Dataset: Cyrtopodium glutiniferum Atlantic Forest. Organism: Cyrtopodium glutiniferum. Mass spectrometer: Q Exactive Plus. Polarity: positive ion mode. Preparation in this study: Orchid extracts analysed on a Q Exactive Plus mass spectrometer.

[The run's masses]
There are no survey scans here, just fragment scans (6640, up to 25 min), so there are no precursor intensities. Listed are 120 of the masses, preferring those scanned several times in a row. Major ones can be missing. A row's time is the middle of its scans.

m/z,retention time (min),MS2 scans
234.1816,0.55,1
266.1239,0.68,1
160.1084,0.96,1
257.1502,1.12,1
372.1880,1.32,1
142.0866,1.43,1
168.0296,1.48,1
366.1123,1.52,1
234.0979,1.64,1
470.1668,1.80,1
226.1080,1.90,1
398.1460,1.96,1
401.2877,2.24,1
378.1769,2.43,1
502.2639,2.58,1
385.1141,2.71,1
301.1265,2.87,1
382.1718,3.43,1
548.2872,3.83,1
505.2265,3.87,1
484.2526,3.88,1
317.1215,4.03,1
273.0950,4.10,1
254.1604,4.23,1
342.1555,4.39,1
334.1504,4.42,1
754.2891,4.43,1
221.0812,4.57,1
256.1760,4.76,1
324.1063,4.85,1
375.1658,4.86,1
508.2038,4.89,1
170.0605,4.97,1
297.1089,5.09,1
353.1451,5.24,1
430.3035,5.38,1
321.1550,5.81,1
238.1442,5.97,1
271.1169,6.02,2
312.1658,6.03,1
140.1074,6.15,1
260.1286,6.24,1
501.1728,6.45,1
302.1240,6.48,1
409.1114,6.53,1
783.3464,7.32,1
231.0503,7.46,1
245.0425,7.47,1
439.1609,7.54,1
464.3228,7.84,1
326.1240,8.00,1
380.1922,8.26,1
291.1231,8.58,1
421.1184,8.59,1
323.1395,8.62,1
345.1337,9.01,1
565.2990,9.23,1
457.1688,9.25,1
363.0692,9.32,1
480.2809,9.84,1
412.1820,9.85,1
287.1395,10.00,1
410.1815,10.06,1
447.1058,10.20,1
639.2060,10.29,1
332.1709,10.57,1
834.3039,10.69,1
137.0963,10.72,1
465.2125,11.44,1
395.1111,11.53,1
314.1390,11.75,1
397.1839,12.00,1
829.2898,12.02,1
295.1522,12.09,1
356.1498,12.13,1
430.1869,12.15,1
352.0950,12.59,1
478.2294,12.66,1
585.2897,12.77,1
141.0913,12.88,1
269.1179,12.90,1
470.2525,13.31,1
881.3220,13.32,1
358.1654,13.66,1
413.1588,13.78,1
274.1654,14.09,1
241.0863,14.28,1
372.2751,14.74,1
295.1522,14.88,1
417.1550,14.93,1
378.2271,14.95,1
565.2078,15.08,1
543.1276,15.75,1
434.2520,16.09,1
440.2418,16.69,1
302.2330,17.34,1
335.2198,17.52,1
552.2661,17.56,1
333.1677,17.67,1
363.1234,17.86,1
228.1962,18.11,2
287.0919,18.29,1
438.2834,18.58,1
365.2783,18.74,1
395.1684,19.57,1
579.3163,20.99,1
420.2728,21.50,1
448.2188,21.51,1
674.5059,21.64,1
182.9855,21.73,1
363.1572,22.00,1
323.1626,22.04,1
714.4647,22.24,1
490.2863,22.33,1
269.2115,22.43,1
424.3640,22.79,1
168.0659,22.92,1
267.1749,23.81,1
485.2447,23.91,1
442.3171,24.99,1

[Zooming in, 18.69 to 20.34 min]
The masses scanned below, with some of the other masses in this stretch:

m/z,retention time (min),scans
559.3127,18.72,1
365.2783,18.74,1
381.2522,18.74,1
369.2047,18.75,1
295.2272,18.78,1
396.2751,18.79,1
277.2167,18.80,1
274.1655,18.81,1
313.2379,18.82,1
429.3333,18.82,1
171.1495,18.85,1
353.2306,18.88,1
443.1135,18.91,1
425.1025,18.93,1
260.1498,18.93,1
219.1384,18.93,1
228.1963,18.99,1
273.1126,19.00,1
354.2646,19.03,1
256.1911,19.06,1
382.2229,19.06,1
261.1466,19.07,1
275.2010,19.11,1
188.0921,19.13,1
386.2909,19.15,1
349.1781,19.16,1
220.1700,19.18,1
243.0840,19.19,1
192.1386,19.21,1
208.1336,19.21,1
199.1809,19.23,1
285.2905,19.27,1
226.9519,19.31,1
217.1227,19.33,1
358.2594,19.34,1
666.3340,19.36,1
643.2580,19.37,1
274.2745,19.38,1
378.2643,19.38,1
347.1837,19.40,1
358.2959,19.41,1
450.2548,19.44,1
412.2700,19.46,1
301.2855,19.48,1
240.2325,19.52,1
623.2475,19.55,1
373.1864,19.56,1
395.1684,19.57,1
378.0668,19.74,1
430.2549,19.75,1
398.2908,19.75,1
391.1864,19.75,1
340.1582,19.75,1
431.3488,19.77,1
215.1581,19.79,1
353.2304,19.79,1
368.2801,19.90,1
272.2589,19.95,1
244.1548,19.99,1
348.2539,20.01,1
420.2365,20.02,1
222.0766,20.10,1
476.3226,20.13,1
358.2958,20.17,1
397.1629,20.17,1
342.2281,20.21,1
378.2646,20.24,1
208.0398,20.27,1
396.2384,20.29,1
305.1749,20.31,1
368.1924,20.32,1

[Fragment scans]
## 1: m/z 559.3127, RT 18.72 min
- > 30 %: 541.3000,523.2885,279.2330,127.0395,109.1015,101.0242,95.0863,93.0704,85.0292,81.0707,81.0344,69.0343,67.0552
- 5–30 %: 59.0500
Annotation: The ion is C28H47O11+.

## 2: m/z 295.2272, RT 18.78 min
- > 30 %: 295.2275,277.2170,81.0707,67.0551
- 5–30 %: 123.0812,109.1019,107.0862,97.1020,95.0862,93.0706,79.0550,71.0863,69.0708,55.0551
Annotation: The ion is C18H31O3+.

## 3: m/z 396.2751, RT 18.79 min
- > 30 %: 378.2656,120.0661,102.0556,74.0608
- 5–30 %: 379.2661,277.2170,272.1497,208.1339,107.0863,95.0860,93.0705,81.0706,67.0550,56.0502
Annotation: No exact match. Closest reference: FA 18:3 amide of threonine ([M+H]+ 380.2795), shifted by +15.9949 (+O). (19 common, 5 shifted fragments) Ion C22H38NO5+, neutral C22H37NO5. Treat the relationship as a lead only.

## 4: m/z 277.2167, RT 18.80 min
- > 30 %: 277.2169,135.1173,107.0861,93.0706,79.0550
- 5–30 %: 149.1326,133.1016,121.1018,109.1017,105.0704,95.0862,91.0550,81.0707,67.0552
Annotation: The ion is C18H29O2+.

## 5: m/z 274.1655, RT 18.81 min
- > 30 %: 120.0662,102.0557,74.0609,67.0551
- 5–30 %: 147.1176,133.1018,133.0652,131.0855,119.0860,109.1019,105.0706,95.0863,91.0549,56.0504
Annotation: Likely formula C13H23NO5 ([M+H]+, ion C13H24NO5+). Class: Carboxylic acids and derivatives.

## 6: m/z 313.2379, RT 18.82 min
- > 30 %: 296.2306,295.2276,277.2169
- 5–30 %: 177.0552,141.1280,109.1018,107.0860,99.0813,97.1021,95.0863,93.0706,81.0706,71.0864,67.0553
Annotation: The ion is C18H33O4+.

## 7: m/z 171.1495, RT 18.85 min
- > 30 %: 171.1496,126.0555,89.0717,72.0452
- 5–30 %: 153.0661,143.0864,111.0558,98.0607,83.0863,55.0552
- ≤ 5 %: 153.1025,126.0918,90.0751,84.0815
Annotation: Likely formula C9H18N2O ([M+H]+, ion C9H19N2O+).
Ranked candidates for C9H18N2O [M+H]+:
3-Cyclohexyl-1,1-dimethylurea, CN(C)C(=O)NC1CCCCC1 0.20
none of these 0.80

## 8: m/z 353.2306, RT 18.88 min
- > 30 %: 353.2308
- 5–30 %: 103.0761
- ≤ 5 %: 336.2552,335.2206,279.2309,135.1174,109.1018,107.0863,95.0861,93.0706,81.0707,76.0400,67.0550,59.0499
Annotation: Likely formula C18H34O5 ([M+Na]+, ion C18H34NaO5+). Class: Fatty Acyls.

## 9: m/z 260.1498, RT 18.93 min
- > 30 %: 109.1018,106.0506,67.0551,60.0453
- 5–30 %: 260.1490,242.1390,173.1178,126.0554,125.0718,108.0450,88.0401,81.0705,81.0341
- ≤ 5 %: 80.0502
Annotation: Likely formula C12H21NO5 ([M+H]+, ion C12H22NO5+).

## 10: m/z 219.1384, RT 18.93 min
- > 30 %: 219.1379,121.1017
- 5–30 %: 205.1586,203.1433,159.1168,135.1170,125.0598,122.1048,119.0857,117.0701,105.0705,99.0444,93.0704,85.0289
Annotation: The ion is C14H19O2+.

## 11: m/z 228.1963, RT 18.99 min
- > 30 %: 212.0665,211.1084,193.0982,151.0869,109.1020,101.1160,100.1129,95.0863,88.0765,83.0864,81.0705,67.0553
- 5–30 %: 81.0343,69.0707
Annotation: The ion is C13H26NO2+.

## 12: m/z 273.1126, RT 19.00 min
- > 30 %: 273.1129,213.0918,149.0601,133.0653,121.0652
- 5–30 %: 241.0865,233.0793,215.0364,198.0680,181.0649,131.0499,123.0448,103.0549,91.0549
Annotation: The ion is C16H17O4+.

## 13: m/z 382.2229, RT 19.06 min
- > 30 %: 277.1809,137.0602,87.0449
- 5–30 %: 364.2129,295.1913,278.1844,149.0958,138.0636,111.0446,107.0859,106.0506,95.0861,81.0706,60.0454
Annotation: The ion is C20H32NO6+.

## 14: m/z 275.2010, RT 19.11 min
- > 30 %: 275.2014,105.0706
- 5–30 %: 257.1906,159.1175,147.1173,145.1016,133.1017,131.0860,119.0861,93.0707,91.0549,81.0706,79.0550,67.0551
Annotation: The ion is C18H27O2+. Class: Fatty Acyls.

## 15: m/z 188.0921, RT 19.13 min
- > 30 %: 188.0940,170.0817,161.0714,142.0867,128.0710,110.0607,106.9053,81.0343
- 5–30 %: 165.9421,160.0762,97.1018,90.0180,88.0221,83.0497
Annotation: The ion is C8H14NO4+.

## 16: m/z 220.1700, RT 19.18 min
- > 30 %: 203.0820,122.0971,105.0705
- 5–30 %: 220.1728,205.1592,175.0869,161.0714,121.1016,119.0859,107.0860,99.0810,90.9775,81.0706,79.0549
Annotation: Likely formula C14H21NO ([M+H]+, ion C14H22NO+). Class: Fatty Acyls.
Ranked candidates for C14H21NO [M+H]+:
Phenylethylamide 219.2, CCCCCC(=O)NCCc1ccccc1 0.13
none of these 0.87

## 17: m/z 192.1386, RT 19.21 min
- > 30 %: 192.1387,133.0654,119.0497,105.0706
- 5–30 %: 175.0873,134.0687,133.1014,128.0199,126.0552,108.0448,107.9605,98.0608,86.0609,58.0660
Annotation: The ion is C12H18NO+.

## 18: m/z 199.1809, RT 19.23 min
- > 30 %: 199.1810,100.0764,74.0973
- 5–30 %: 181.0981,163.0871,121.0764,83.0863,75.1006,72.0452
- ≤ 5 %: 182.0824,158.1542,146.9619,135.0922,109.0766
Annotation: Likely formula C11H22N2O ([M+H]+, ion C11H23N2O+). Class: Organic carbonic acids and derivatives.
Ranked candidates for C11H22N2O [M+H]+:
3-cyclohexyl-1,1-diethylurea, CCN(CC)C(=O)NC1CCCCC1 0.17
3-(cyclopentylmethyl)-1,1-diethylurea, CCN(CC)C(=O)NCC1CCCC1 0.05
none of these 0.78

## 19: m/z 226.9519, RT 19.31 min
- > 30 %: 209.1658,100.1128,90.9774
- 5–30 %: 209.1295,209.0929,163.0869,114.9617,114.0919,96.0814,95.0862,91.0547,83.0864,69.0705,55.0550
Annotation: No confident formula. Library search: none.

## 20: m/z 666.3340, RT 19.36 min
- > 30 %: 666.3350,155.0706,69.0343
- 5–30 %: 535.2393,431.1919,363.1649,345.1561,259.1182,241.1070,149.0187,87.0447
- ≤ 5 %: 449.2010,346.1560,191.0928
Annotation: Likely formula C30H48O15 ([M+NH4]+, ion C30H52NO15+). Class: Carboxylic acids and derivatives.
Ranked candidates for C30H48O15 [M+NH4]+:
CCOC(=O)CC(C)OC(=O)CC(C)OC(=O)CC(C)OC(=O)CC(C)OC(=O)CC(C)OC(=O)CC(C)OC(=O)CC(C)O (in silico) 0.22
none of these 0.78

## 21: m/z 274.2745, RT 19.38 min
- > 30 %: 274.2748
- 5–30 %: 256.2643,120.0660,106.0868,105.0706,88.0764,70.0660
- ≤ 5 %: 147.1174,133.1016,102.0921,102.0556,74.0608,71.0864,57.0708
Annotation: The ion is C16H36NO2+.

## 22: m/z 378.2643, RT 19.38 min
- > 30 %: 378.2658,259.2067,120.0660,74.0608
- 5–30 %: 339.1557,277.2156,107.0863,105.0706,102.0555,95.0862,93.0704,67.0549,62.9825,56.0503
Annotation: The ion is C22H36NO4+. Class: Carboxylic acids and derivatives.

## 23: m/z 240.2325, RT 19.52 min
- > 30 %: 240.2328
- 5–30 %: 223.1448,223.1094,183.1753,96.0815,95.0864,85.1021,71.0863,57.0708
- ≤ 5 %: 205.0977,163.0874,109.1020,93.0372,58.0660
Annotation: The ion is C15H30NO+.

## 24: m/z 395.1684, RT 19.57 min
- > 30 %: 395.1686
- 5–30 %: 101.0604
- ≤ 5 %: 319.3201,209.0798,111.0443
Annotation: The ion is C18H28NaO8+.

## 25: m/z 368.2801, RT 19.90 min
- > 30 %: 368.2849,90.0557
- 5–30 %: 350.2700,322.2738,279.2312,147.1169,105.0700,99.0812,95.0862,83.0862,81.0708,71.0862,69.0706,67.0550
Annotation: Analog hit: FA 19:2 amide of alanine | [M+H]+ | delta +1.9793 | +O -CH2. (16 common, 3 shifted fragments) Formula C21H37NO4, [M+H]+. The scaffold is a hypothesis.

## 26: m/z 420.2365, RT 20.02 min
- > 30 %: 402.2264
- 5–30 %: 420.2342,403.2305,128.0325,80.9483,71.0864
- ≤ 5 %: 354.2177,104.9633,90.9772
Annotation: Neutral losses: H2O to 402.2264. Tentative composition C21H35NNaO6+.

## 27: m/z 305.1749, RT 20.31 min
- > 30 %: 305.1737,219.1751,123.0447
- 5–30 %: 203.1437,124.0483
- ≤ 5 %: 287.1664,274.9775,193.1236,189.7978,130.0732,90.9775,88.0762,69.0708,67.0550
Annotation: Best formula C18H24O4 as [M+H]+; not identified further.

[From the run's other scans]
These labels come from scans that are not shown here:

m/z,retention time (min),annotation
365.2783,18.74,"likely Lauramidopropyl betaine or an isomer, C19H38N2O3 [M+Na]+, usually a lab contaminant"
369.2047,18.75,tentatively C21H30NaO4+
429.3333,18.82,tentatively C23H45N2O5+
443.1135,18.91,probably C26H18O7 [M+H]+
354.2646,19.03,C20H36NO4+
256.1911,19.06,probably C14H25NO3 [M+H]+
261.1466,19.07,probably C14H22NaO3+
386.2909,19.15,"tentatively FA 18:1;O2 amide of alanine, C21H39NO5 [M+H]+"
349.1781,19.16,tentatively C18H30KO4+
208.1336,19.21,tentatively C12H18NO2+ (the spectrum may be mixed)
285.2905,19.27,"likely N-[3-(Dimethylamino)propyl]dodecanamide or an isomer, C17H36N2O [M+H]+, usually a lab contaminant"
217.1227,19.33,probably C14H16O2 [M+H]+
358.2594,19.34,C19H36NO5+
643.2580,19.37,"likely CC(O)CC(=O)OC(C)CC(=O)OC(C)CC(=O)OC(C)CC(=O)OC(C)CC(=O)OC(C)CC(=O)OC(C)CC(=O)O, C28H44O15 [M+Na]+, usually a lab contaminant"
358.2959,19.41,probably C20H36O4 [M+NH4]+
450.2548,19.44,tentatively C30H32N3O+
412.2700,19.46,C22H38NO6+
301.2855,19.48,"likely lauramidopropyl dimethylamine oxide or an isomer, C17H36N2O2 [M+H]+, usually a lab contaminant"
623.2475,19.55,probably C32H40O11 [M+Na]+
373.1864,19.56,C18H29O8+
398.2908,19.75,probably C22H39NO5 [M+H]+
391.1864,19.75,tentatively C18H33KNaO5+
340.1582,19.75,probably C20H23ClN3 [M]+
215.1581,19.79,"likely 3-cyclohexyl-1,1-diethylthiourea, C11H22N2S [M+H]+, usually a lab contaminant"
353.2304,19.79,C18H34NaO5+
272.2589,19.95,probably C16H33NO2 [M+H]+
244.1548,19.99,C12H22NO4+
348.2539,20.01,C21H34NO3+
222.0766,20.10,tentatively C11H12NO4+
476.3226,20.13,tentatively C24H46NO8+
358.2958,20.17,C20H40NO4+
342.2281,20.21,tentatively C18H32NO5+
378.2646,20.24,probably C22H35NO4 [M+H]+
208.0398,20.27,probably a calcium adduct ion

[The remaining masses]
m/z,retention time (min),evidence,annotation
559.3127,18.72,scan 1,C28H47O11+
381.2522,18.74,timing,"probably [M+K]+ of the molecule that gives 365.2783 (likely Lauramidopropyl betaine or an isomer), usually a lab contaminant"
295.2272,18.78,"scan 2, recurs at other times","C18H31O3+ (perhaps background, or a peak's tail)"
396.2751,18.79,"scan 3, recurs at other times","probably C22H37NO5 [M+H]+ (perhaps background, or a peak's tail)"
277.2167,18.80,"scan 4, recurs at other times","C18H29O2+ (perhaps background, or a peak's tail)"
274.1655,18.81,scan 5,probably C13H23NO5 [M+H]+
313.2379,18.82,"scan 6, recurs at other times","C18H33O4+ (perhaps background, or a peak's tail)"
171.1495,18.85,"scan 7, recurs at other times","probably C9H18N2O [M+H]+ (perhaps background, or a peak's tail)"
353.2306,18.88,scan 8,probably C18H34O5 [M+Na]+
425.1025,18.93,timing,probably [M+H-H2O]+ of the molecule that gives 443.1135 (C26H18O7)
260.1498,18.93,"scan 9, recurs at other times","probably C12H21NO5 [M+H]+ (perhaps background, or a peak's tail)"
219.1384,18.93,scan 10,C14H19O2+
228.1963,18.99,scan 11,C13H26NO2+
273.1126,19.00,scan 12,C16H17O4+
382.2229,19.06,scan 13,C20H32NO6+
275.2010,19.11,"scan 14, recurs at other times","C18H27O2+ (perhaps background, or a peak's tail)"
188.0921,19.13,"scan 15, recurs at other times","C8H14NO4+ (perhaps background, or a peak's tail)"
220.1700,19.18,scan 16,probably C14H21NO [M+H]+
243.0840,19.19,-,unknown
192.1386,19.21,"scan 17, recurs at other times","C12H18NO+ (perhaps background, or a peak's tail)"
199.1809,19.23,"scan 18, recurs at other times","probably C11H22N2O [M+H]+ (perhaps background, or a peak's tail)"
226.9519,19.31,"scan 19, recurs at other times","unknown (perhaps background, or a peak's tail)"
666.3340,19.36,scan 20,probably C30H48O15 [M+NH4]+
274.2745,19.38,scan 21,C16H36NO2+
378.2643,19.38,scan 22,C22H36NO4+
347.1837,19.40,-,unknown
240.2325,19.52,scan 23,C15H30NO+
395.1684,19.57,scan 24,C18H28NaO8+
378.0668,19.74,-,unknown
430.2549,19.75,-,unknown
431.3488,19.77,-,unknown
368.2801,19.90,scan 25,probably C21H37NO4 [M+H]+
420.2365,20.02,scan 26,tentatively C21H35NNaO6+
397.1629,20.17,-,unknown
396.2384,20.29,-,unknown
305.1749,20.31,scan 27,probably C18H24O4 [M+H]+
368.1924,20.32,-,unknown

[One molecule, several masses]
- At 18.74 min, 2 masses probably come from one molecule, likely Lauramidopropyl betaine or an isomer (C19H38N2O3), usually a lab contaminant: 365.2783 [M+Na]+ and 381.2522 [M+K]+.
- At 18.91 min, 2 masses probably come from one molecule, C26H18O7: 443.1135 [M+H]+ and 425.1025 [M+H-H2O]+.